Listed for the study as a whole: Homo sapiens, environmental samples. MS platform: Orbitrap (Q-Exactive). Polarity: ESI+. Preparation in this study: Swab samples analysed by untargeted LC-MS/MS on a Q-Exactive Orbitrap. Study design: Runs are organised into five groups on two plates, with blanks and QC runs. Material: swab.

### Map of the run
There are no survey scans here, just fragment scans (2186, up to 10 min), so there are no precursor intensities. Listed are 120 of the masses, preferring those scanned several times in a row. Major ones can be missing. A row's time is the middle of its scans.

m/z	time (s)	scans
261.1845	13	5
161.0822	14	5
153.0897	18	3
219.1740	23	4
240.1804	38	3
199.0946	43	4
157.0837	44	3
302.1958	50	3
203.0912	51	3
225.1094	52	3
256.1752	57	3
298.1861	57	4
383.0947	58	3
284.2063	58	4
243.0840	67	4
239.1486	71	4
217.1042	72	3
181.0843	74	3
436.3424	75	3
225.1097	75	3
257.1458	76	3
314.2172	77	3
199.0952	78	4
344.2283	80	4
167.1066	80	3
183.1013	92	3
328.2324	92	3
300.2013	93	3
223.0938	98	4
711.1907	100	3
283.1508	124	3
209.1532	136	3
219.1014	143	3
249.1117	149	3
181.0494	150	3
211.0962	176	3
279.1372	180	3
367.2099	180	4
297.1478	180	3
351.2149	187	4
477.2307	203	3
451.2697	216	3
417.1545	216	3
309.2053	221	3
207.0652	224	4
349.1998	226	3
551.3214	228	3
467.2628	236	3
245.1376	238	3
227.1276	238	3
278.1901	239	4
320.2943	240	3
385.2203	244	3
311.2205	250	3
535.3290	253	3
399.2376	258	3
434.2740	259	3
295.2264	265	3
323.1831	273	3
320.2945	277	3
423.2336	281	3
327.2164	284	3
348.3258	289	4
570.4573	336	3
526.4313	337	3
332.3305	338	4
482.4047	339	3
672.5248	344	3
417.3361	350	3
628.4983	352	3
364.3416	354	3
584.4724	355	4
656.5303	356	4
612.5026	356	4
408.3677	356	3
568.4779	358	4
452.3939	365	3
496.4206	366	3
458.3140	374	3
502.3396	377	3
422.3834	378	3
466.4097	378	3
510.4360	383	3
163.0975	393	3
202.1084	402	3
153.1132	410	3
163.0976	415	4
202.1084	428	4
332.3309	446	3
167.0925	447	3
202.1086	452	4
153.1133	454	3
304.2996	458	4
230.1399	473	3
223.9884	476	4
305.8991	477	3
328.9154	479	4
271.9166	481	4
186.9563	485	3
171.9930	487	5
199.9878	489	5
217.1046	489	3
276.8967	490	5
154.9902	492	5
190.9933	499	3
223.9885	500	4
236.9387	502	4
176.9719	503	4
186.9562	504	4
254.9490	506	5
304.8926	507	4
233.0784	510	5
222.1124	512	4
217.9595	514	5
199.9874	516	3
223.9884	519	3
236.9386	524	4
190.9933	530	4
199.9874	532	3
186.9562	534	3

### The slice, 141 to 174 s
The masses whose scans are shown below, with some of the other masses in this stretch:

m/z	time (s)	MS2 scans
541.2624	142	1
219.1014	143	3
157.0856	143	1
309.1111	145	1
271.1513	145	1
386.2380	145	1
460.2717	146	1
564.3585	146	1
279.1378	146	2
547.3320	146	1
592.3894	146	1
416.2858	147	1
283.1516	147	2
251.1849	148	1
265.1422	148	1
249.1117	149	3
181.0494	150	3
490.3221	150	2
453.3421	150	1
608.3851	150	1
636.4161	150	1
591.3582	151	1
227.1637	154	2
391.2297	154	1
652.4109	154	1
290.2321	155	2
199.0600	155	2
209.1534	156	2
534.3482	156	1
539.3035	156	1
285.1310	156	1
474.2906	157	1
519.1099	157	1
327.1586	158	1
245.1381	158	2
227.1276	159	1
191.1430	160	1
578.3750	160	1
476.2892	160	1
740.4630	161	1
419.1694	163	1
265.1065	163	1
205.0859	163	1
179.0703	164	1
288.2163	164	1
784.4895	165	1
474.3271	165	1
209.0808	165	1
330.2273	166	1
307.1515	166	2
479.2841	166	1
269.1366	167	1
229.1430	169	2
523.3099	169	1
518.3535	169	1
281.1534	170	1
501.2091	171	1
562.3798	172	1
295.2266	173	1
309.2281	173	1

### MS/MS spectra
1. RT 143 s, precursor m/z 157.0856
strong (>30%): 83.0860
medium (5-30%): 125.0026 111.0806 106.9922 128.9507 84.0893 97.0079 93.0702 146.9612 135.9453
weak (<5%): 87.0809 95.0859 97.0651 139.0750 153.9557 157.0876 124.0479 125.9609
Ion C8H13O3+, likely [M+H]+ of C8H12O3; structure open.
Annotated peaks:
  83.0860 C6H11+ (loss of C2H2O3)
  87.0809 C5H11O+ (loss of C3H2O2)
  93.0702 C7H9+ (loss of CH2O2 + H2O)
  95.0859 C7H11+ (loss of CH2O3)
  97.0651 C6H9O+ (loss of C2H4O2)
  111.0806 C7H11O+ (loss of CH2O2)
  157.0876 precursor

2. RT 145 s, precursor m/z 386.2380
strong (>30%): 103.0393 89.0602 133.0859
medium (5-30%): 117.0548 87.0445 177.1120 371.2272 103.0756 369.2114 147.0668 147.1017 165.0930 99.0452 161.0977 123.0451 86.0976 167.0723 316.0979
Ion C16H36NO9+, likely [M+NH4]+ of C16H32O9; structure open.
Annotated peaks:
  87.0445 C4H7O2+
  89.0602 C4H9O2+
  103.0393 C4H7O3+
  103.0756 C5H11O2+
  117.0548 C5H9O3+
  123.0451 C7H7O2+
  147.1017 C7H15O3+
  177.1120 C8H17O4+
  369.2114 C16H33O9+ (loss of NH3)

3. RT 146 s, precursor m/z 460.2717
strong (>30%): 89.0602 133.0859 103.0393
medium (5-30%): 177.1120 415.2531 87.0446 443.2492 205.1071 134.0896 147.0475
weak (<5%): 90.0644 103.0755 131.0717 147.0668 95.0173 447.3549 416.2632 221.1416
Ion C19H42NO11+, likely [M+NH4]+ of C19H38O11; structure open.
Annotated peaks:
  87.0446 C4H7O2+
  89.0602 C4H9O2+
  103.0393 C4H7O3+
  103.0755 C5H11O2+
  177.1120 C8H17O4+
  205.1071 C9H17O5+
  415.2531 C18H39O10+ (loss of CH3NO)
  443.2492 C19H39O11+ (loss of NH3)
Ranked candidates for C19H38O11 [M+NH4]+:
  O=C(O)CCOCCOCCOCCOCCOCCOCCOCCOCCO 0.11
  COC(=O)COCCOCCOCCOCCOCCOCCOCCOCCO 0.09
  other 0.80

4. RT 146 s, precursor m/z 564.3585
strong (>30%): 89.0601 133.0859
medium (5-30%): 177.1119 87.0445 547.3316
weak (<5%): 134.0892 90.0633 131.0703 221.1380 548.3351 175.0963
C24H50O13, seen as [M+NH4]+. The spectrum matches dodecaethylene glycol, OCCOCCOCCOCCOCCOCCOCCOCCOCCOCCOCCOCCO (MSI level 2).
Annotated peaks:
  87.0445 C4H7O2+
  89.0601 C4H9O2+ from *CCOCCO
  131.0703 C6H11O3+
  175.0963 C8H15O4+
  177.1119 C8H17O4+ from *CCOCCOCCOCCO
  221.1380 C10H21O5+ from *CCOCCOCCOCCOCCO
  547.3316 C24H51O13+ (loss of NH3)

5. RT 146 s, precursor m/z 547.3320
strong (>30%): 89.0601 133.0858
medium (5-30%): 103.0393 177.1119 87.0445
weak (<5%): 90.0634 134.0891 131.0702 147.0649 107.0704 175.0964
Appears at about the same time as scan 4, and the two masses fit one molecule, C24H50O13, as [M+NH4]+ there and [M+H]+ here. Likely dodecaethylene glycol, OCCOCCOCCOCCOCCOCCOCCOCCOCCOCCOCCOCCO (C24H50O13, [M+H]+). Likely class: Organooxygen compounds.
Annotated peaks:
  87.0445 C4H7O2+
  89.0601 C4H9O2+ from *CCOCCO
  103.0393 C4H7O3+
  131.0702 C6H11O3+
  177.1119 C8H17O4+ from *CCOCCOCCOCCO
Ranked candidates for C24H50O13 [M+H]+:
  dodecaethylene glycol, OCCOCCOCCOCCOCCOCCOCCOCCOCCOCCOCCOCCO 0.82
  other 0.18

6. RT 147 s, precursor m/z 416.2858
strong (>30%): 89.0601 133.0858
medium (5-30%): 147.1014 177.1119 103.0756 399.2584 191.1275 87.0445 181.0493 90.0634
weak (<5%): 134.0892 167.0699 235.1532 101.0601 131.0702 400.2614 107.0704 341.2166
Ion C18H42NO9+, likely [M+NH4]+ of C18H38O9; structure open.
Annotated peaks:
  87.0445 C4H7O2+
  89.0601 C4H9O2+
  103.0756 C5H11O2+
  147.1014 C7H15O3+
  177.1119 C8H17O4+
  181.0493 C9H9O4+
  191.1275 C9H19O4+
  399.2584 C18H39O9+ (loss of NH3)
Ranked candidates for C18H38O9 [M+NH4]+:
  CC(O)COC(C)COCCOCCOCCOCCOCCOCCO (in silico) 0.13
  COCCOCCOCCOCCOCCOCCOCCOCCCO 0.05
  COCCOCCOCCOCCOCCOCCOCCOCCOC 0.05
  CC(CO)OCC(C)OCCOCCOCCOCCOCCOCCO (in silico) 0.03
  other 0.74

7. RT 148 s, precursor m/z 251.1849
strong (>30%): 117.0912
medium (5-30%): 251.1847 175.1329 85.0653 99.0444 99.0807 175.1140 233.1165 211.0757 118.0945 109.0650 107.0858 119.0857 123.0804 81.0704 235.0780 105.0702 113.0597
Ion C12H27O5+, likely [M+H]+ of C12H26O5; structure open.
Annotated peaks:
  81.0704 C6H9+
  85.0653 C5H9O+
  99.0444 C5H7O2+
  99.0807 C6H11O+
  105.0702 C8H9+
  107.0858 C8H11+
  109.0650 C7H9O+
  113.0597 C6H9O2+
  117.0912 C6H13O2+
  119.0857 C9H11+
  123.0804 C8H11O+
  175.1329 C9H19O3+ (loss of C3H8O2)
  251.1847 precursor

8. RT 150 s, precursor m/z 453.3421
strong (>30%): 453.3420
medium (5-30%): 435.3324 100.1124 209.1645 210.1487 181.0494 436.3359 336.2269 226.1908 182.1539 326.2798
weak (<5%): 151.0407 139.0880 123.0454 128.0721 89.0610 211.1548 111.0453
Composition C24H45N4O4+; not identified further.
Annotated peaks:
  100.1124 C6H14N+
  181.0494 C9H9O4+
  182.1539 C11H20NO+
  209.1645 C12H21N2O+
  210.1487 C12H20NO2+
  226.1908 C12H24N3O+
  326.2798 C18H36N3O2+
  336.2269 C18H30N3O3+
  435.3324 C24H43N4O3+ (loss of H2O)
  453.3420 precursor

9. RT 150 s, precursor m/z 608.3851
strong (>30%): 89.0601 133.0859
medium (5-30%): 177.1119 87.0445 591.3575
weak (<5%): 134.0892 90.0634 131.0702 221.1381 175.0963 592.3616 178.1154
HO-PEG13-OH, C26H54O14, [M+NH4]+, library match (level 2). SMILES C(COCCO)OCCOCCOCCOCCOCCOCCOCCOCCOCCOCCOCCO.
Annotated peaks:
  87.0445 C4H7O2+
  89.0601 C4H9O2+ from *CCOCCO
  177.1119 C8H17O4+ from *CCOCCOCCOCCO
  221.1381 C10H21O5+ from *CCOCCOCCOCCOCCO

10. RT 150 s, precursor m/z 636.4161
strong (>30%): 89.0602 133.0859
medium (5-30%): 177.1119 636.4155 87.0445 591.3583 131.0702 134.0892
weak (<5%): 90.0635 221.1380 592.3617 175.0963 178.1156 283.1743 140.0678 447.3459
Ion C28H62NO14+, likely [M+NH4]+ of C28H58O14; structure open.
Annotated peaks:
  87.0445 C4H7O2+
  89.0602 C4H9O2+
  131.0702 C6H11O3+
  177.1119 C8H17O4+
  221.1380 C10H21O5+
  591.3583 C26H55O14+ (loss of C2H7N)
  636.4155 precursor
Ranked candidates for C28H58O14 [M+NH4]+:
  CCOCCOCCOCCOCCOCCOCCOCCOCCOCCOCCOCCOCCOCCO 0.19
  OCCOCCOCCOCCOCCOCCOCCCCOCCOCCOCCOCCOCCOCCO (in silico) 0.13
  other 0.68

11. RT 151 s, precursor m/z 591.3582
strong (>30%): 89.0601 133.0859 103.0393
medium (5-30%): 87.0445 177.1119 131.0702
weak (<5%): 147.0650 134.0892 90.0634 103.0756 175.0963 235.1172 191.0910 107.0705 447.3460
Elutes with scan 9, and the two masses fit one molecule, C26H54O14, as [M+NH4]+ there and [M+H]+ here. Level 3: C26H54O14 | [M+H]+ | HO-PEG13-OH or isomer | OCCOCCOCCOCCOCCOCCOCCOCCOCCOCCOCCOCCOCCO.
Annotated peaks:
  87.0445 C4H7O2+
  89.0601 C4H9O2+
  131.0702 C6H11O3+
  175.0963 C8H15O4+
  177.1119 C8H17O4+

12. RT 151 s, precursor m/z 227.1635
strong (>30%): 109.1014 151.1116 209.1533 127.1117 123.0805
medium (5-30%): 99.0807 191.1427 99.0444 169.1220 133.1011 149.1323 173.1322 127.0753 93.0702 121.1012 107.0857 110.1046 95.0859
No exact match. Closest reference: 7-methylidene-10-oxo-4-propan-2-ylundec-5-enoic acid, C=C(C=CC(CCC(=O)O)C(C)C)CCC(C)=O ([M+H]+ 253.1798), shifted by -26.0157 (-C2H2). (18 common, 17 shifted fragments) Ion C13H23O3+, neutral C13H22O3. The scaffold is a hypothesis.
Annotated peaks:
  93.0702 C7H9+
  95.0859 C7H11+
  99.0444 C5H7O2+
  107.0857 C8H11+
  109.1014 C8H13+
  121.1012 C9H13+
  123.0805 C8H11O+
  127.0753 C7H11O2+
  127.1117 C8H15O+
  149.1323 C11H17+ (loss of C2H6O3)
  151.1116 C10H15O+ (loss of C3H8O2)
  169.1220 C10H17O2+ (loss of C3H6O)
  173.1322 C13H17+ (loss of 3 H2O)
  191.1427 C13H19O+ (loss of 2 H2O)
  209.1533 C13H21O2+ (loss of H2O)

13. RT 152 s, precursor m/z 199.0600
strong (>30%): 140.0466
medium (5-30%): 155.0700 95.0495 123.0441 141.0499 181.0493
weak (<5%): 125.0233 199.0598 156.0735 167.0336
Putatively Syringic acid (C9H10O5, [M+H]+): COc1cc(C(=O)O)cc(OC)c1O.
Annotated peaks:
  95.0495 C6H7O+
  123.0441 C7H7O2+ (loss of C2H4O3)
  125.0233 C6H5O3+ (loss of C3H6O2)
  140.0466 C7H8O3+•
  155.0700 C8H11O3+ (loss of CO2)
  167.0336 C8H7O4+ (loss of CH4O)
  181.0493 C9H9O4+ (loss of H2O)
  199.0598 precursor

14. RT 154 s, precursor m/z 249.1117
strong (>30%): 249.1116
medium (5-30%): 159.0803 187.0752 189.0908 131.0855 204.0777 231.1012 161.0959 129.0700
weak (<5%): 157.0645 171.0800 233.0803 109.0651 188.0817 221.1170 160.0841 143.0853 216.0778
Composition C14H17O4+; not identified further.
Annotated peaks:
  109.0651 C7H9O+
  129.0700 C10H9+
  131.0855 C10H11+
  143.0853 C11H11+
  157.0645 C11H9O+ (loss of C3H8O3)
  159.0803 C11H11O+ (loss of C3H6O3)
  161.0959 C11H13O+ (loss of C3H4O3)
  171.0800 C12H11O+ (loss of C2H6O3)
  187.0752 C12H11O2+ (loss of C2H6O2)
  189.0908 C12H13O2+ (loss of C2H4O2)
  204.0777 C12H12O3+•
  216.0778 C13H12O3+•
  221.1170 C13H17O3+ (loss of CO)
  231.1012 C14H15O3+ (loss of H2O)
  233.0803 C13H13O4+ (loss of CH4)
  249.1116 precursor

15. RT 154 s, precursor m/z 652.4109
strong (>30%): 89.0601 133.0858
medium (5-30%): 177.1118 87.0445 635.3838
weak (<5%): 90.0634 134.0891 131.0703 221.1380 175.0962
[M+NH4]+ of C28H58O15. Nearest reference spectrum HO-PEG14-OH, O(CCOCCOCCOCCOCCO)CCOCCOCCOCCOCCOCCOCCOCCOCCO; the fit is partial, so an isomer is as likely.
Annotated peaks:
  87.0445 C4H7O2+
  89.0601 C4H9O2+
  131.0703 C6H11O3+
  175.0962 C8H15O4+
  177.1118 C8H17O4+
  221.1380 C10H21O5+

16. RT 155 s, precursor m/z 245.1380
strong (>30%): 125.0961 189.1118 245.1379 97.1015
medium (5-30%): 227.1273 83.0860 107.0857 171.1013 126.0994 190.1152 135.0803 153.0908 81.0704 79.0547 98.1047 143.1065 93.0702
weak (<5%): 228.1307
Composition C12H21O5+; not identified further.
Annotated peaks:
  79.0547 C6H7+
  81.0704 C6H9+
  83.0860 C6H11+
  93.0702 C7H9+
  97.1015 C7H13+
  107.0857 C8H11+
  125.0961 C8H13O+
  135.0803 C9H11O+
  143.1065 C8H15O2+
  153.0908 C9H13O2+ (loss of C3H8O3)
  171.1013 C9H15O3+ (loss of C3H6O2)
  189.1118 C9H17O4+ (loss of C3H4O)
  227.1273 C12H19O4+ (loss of H2O)
  245.1379 precursor

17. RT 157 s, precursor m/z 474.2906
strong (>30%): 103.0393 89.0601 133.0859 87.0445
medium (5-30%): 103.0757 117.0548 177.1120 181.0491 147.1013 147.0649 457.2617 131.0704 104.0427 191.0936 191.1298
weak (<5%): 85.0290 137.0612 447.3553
Ion C20H44NO11+, likely [M+NH4]+ of C20H40O11; structure open.
Annotated peaks:
  85.0290 C4H5O2+
  87.0445 C4H7O2+
  89.0601 C4H9O2+
  103.0393 C4H7O3+
  103.0757 C5H11O2+
  117.0548 C5H9O3+
  131.0704 C6H11O3+
  147.0649 C6H11O4+
  147.1013 C7H15O3+
  177.1120 C8H17O4+
  181.0491 C9H9O4+
Ranked candidates for C20H40O11 [M+NH4]+:
  CCOC(=O)COCCOCCOCCOCCOCCOCCOCCOCCO (in silico) 0.19
  other 0.81

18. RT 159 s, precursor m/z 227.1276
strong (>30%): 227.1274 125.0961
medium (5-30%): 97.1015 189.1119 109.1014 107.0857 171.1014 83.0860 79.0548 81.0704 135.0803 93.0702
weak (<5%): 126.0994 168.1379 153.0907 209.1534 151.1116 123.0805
Composition C12H19O4+; not identified further.
Annotated peaks:
  79.0548 C6H7+
  81.0704 C6H9+
  83.0860 C6H11+
  93.0702 C7H9+
  97.1015 C7H13+
  107.0857 C8H11+
  109.1014 C8H13+
  123.0805 C8H11O+
  125.0961 C8H13O+
  135.0803 C9H11O+ (loss of C3H8O3)
  151.1116 C10H15O+ (loss of C2H4O3)
  153.0907 C9H13O2+ (loss of C3H6O2)
  171.1014 C9H15O3+ (loss of C3H4O)
  189.1119 C9H17O4+ (loss of C3H2)
  227.1274 precursor

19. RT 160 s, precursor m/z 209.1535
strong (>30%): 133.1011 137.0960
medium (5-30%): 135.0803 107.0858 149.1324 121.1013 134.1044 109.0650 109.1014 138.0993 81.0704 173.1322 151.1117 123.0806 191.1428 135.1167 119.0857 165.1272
Appears at about the same time as scan 12, and together they fit one molecule, C13H22O3, as [M+H]+ there and [M+H-H2O]+ here. So this ion is probably C13H21O2+.
Annotated peaks:
  81.0704 C6H9+
  107.0858 C8H11+
  109.0650 C7H9O+
  109.1014 C8H13+
  119.0857 C9H11+ (loss of C4H10O2)
  121.1013 C9H13+ (loss of C4H8O2)
  123.0806 C8H11O+ (loss of C5H10O)
  135.0803 C9H11O+ (loss of C4H10O)
  135.1167 C10H15+ (loss of C3H6O2)
  137.0960 C9H13O+ (loss of C4H8O)
  149.1324 C11H17+ (loss of C2H4O2)
  151.1117 C10H15O+ (loss of C3H6O)
  165.1272 C11H17O+ (loss of C2H4O)
  173.1322 C13H17+ (loss of 2 H2O)
  191.1428 C13H19O+ (loss of H2O)

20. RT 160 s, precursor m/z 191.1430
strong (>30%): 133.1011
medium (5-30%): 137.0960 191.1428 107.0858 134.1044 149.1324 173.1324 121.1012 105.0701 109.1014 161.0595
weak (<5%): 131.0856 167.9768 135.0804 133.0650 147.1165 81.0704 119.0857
Composition C13H19O+; not identified further.
Annotated peaks:
  105.0701 C8H9+ (loss of C5H10O)
  107.0858 C8H11+ (loss of C5H8O)
  109.1014 C8H13+ (loss of C5H6O)
  121.1012 C9H13+ (loss of C4H6O)
  131.0856 C10H11+ (loss of C3H8O)
  133.0650 C9H9O+ (loss of C4H10)
  135.0804 C9H11O+ (loss of C4H8)
  137.0960 C9H13O+ (loss of C4H6)
  149.1324 C11H17+ (loss of C2H2O)
  173.1324 C13H17+ (loss of H2O)
  191.1428 precursor

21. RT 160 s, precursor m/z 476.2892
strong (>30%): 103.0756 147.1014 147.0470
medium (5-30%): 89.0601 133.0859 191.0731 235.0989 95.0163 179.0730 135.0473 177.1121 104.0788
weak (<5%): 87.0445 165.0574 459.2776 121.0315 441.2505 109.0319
Tentative composition C20H46NO9S+.
Annotated peaks:
  87.0445 C4H7O2+
  89.0601 C4H9O2+
  95.0163 C2H7O2S+
  103.0756 C5H11O2+
  135.0473 C5H11O2S+
  147.0470 C6H11O2S+
  147.1014 C7H15O3+
  177.1121 C8H17O4+

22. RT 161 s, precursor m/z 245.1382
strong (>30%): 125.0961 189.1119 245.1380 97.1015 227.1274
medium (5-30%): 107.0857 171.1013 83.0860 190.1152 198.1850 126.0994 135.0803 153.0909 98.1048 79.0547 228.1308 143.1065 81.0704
Composition C12H21O5+; not identified further.
Annotated peaks:
  79.0547 C6H7+
  81.0704 C6H9+
  83.0860 C6H11+
  97.1015 C7H13+
  107.0857 C8H11+
  125.0961 C8H13O+
  135.0803 C9H11O+
  143.1065 C8H15O2+
  153.0909 C9H13O2+ (loss of C3H8O3)
  171.1013 C9H15O3+ (loss of C3H6O2)
  189.1119 C9H17O4+ (loss of C3H4O)
  227.1274 C12H19O4+ (loss of H2O)
  245.1380 precursor

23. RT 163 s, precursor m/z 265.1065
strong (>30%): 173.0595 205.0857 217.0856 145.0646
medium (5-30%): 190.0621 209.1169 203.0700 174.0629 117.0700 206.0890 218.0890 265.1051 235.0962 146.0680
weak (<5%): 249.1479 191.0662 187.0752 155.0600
Composition C14H17O5+; not identified further.
Annotated peaks:
  117.0700 C9H9+
  145.0646 C10H9O+
  173.0595 C11H9O2+ (loss of C3H8O3)
  190.0621 C11H10O3+•
  203.0700 C12H11O3+ (loss of C2H6O2)
  205.0857 C12H13O3+ (loss of C2H4O2)
  209.1169 C12H17O3+ (loss of C2O2)
  217.0856 C13H13O3+ (loss of CH4O2)
  235.0962 C13H15O4+ (loss of CH2O)
  265.1051 precursor

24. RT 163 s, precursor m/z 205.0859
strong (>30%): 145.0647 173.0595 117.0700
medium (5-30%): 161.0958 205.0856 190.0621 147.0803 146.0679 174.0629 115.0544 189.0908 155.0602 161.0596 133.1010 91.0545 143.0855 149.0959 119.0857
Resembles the [M+H-H2O]+ spectrum of Sinapyl alcohol (COc1cc(C=CCO)cc(OC)c1O, m/z 193.0859); the precursor differs by +C. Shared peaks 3, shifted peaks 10. Ion formula C12H13O3+. Treat the relationship as a lead only.
Annotated peaks:
  91.0545 C7H7+
  115.0544 C9H7+ (loss of C3H6O3)
  117.0700 C9H9+ (loss of C3H4O3)
  119.0857 C9H11+ (loss of C3H2O3)
  143.0855 C11H11+ (loss of CH2O3)
  145.0647 C10H9O+ (loss of C2H4O2)
  147.0803 C10H11O+ (loss of C2H2O2)
  161.0596 C10H9O2+ (loss of C2H4O)
  173.0595 C11H9O2+ (loss of CH4O)
  190.0621 C11H10O3+•
  205.0856 precursor

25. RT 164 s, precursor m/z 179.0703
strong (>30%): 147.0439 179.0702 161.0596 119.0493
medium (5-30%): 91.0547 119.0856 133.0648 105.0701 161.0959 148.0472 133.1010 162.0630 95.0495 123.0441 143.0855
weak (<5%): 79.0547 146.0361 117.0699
C10H10O3, [M+H]+: Coniferyl aldehyde or an isomer (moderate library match). COc1cc(C=CC=O)ccc1O.
Annotated peaks:
  79.0547 C6H7+
  91.0547 C7H7+ (loss of C3H4O3)
  95.0495 C6H7O+ (loss of C4H4O2)
  105.0701 C8H9+ (loss of C2H2O3)
  119.0493 C8H7O+ (loss of C2H4O2)
  123.0441 C7H7O2+ (loss of C3H4O)
  133.0648 C9H9O+ (loss of CH2O2)
  147.0439 C9H7O2+ (loss of CH4O)
  161.0596 C10H9O2+ (loss of H2O)
  179.0702 precursor

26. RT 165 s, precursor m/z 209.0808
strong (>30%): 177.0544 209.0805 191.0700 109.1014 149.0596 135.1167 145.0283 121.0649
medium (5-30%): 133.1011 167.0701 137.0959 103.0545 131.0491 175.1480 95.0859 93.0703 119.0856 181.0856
Composition C11H13O4+; not identified further.
Annotated peaks:
  93.0703 C7H9+
  95.0859 C7H11+
  103.0545 C8H7+
  109.1014 C8H13+ (loss of C3O4)
  119.0856 C9H11+ (loss of C2H2O4)
  121.0649 C8H9O+ (loss of C3H4O3)
  131.0491 C9H7O+ (loss of C2H6O3)
  137.0959 C9H13O+ (loss of C2O3)
  145.0283 C9H5O2+
  149.0596 C9H9O2+ (loss of C2H4O2)
  167.0701 C9H11O3+ (loss of C2H2O)
  177.0544 C10H9O3+ (loss of CH4O)
  181.0856 C10H13O3+ (loss of CO)
  191.0700 C11H11O3+ (loss of H2O)
  209.0805 precursor

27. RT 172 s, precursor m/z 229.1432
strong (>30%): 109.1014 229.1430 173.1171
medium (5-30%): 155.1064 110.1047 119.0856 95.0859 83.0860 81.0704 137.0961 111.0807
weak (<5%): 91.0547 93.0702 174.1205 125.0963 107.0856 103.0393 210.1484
Ion C12H21O4+, likely [M+H]+ of C12H20O4; structure open.
Annotated peaks:
  81.0704 C6H9+
  83.0860 C6H11+
  91.0547 C7H7+
  93.0702 C7H9+
  95.0859 C7H11+
  109.1014 C8H13+
  111.0807 C7H11O+
  119.0856 C9H11+
  137.0961 C9H13O+ (loss of C3H8O3)
  155.1064 C9H15O2+ (loss of C3H6O2)
  173.1171 C9H17O3+ (loss of C3H4O)
  229.1430 precursor

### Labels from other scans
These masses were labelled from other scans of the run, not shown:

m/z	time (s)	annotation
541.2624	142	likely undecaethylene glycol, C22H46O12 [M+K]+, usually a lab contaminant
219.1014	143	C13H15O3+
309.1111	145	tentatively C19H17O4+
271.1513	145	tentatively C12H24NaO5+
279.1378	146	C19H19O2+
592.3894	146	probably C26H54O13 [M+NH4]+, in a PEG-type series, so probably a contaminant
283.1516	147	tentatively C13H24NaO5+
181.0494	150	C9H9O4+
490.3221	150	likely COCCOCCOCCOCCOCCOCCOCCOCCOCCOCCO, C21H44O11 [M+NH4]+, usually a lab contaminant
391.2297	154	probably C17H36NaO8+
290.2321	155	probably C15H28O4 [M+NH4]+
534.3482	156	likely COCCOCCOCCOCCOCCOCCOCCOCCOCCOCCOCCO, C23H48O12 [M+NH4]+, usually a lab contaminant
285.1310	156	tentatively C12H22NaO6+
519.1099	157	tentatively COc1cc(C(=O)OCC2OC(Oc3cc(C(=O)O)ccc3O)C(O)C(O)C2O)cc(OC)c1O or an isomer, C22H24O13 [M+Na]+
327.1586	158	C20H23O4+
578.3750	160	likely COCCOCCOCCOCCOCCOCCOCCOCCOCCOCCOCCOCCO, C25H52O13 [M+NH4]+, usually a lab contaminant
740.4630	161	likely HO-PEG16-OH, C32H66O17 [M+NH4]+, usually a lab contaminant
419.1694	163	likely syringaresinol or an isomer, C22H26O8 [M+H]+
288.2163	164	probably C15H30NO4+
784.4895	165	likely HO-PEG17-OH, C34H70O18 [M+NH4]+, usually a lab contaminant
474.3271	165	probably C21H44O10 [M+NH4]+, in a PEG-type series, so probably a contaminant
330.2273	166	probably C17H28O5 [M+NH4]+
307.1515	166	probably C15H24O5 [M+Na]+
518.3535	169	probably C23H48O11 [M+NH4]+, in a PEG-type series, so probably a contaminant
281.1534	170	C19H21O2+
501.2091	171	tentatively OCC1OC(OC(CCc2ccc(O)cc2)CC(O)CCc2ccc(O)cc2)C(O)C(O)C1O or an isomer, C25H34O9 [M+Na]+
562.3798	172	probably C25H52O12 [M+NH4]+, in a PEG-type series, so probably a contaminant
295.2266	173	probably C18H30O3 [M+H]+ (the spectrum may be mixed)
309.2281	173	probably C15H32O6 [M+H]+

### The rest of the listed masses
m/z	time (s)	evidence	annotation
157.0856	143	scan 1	probably C8H12O3 [M+H]+
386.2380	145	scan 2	probably C16H32O9 [M+NH4]+
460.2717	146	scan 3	probably C19H38O11 [M+NH4]+
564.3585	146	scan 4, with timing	probably [M+NH4]+ of the molecule that gives 547.3320 (likely dodecaethylene glycol), usually a lab contaminant
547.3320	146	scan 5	likely dodecaethylene glycol, C24H50O13 [M+H]+, usually a lab contaminant
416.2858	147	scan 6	probably C18H38O9 [M+NH4]+, in a PEG-type series, so probably a contaminant
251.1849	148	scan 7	probably C12H26O5 [M+H]+
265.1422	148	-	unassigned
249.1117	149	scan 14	C14H17O4+
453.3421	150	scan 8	C24H45N4O4+
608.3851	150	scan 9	putatively HO-PEG13-OH, C26H54O14 [M+NH4]+, usually a lab contaminant
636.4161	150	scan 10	probably C28H58O14 [M+NH4]+, in a PEG-type series, so probably a contaminant
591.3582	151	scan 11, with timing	probably [M+H]+ of the molecule that gives 608.3851 (putatively HO-PEG13-OH), usually a lab contaminant
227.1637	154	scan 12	probably C13H22O3 [M+H]+
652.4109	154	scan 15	tentatively HO-PEG14-OH or an isomer, C28H58O15 [M+NH4]+, usually a lab contaminant
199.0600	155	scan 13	putatively Syringic acid, C9H10O5 [M+H]+
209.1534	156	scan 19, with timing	probably [M+H-H2O]+ of the molecule that gives 227.1637 (C13H22O3)
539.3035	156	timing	probably [M+Na]+ of the molecule that gives 534.3482 (likely COCCOCCOCCOCCOCCOCCOCCOCCOCCOCCOCCO), usually a lab contaminant
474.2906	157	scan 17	probably C20H40O11 [M+NH4]+
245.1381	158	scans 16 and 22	C12H21O5+
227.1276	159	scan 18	C12H19O4+
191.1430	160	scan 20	C13H19O+
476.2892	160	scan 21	tentatively C20H46NO9S+
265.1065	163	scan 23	C14H17O5+
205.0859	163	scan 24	C12H13O3+
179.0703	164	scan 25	tentatively Coniferyl aldehyde or an isomer, C10H10O3 [M+H]+
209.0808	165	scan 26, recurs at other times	C11H13O4+ (perhaps background, or a peak's tail)
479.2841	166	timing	probably [M+Na]+ of the molecule that gives 474.3271 (C21H44O10), in a PEG-type series, so probably a contaminant
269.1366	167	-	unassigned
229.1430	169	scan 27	probably C12H20O4 [M+H]+
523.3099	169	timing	probably [M+Na]+ of the molecule that gives 518.3535 (C23H48O11), in a PEG-type series, so probably a contaminant

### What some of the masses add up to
- At 146 s, 2 masses probably come from one molecule, likely dodecaethylene glycol (C24H50O13), usually a lab contaminant: 547.3320 [M+H]+ and 564.3585 [M+NH4]+.
- At 150 s, 2 masses probably come from one molecule, putatively HO-PEG13-OH (C26H54O14), usually a lab contaminant: 608.3851 [M+NH4]+ and 591.3582 [M+H]+.
- At 154 s, 2 masses probably come from one molecule, C13H22O3: 227.1637 [M+H]+ and 209.1534 [M+H-H2O]+.
- At 156 s, 2 masses probably come from one molecule, likely COCCOCCOCCOCCOCCOCCOCCOCCOCCOCCOCCO (C23H48O12), usually a lab contaminant: 534.3482 [M+NH4]+ and 539.3035 [M+Na]+.
- At 165 s, 2 masses probably come from one molecule, C21H44O10, in a PEG-type series, so probably a contaminant: 474.3271 [M+NH4]+ and 479.2841 [M+Na]+.
- At 169 s, 2 masses probably come from one molecule, C23H48O11, in a PEG-type series, so probably a contaminant: 518.3535 [M+NH4]+ and 523.3099 [M+Na]+.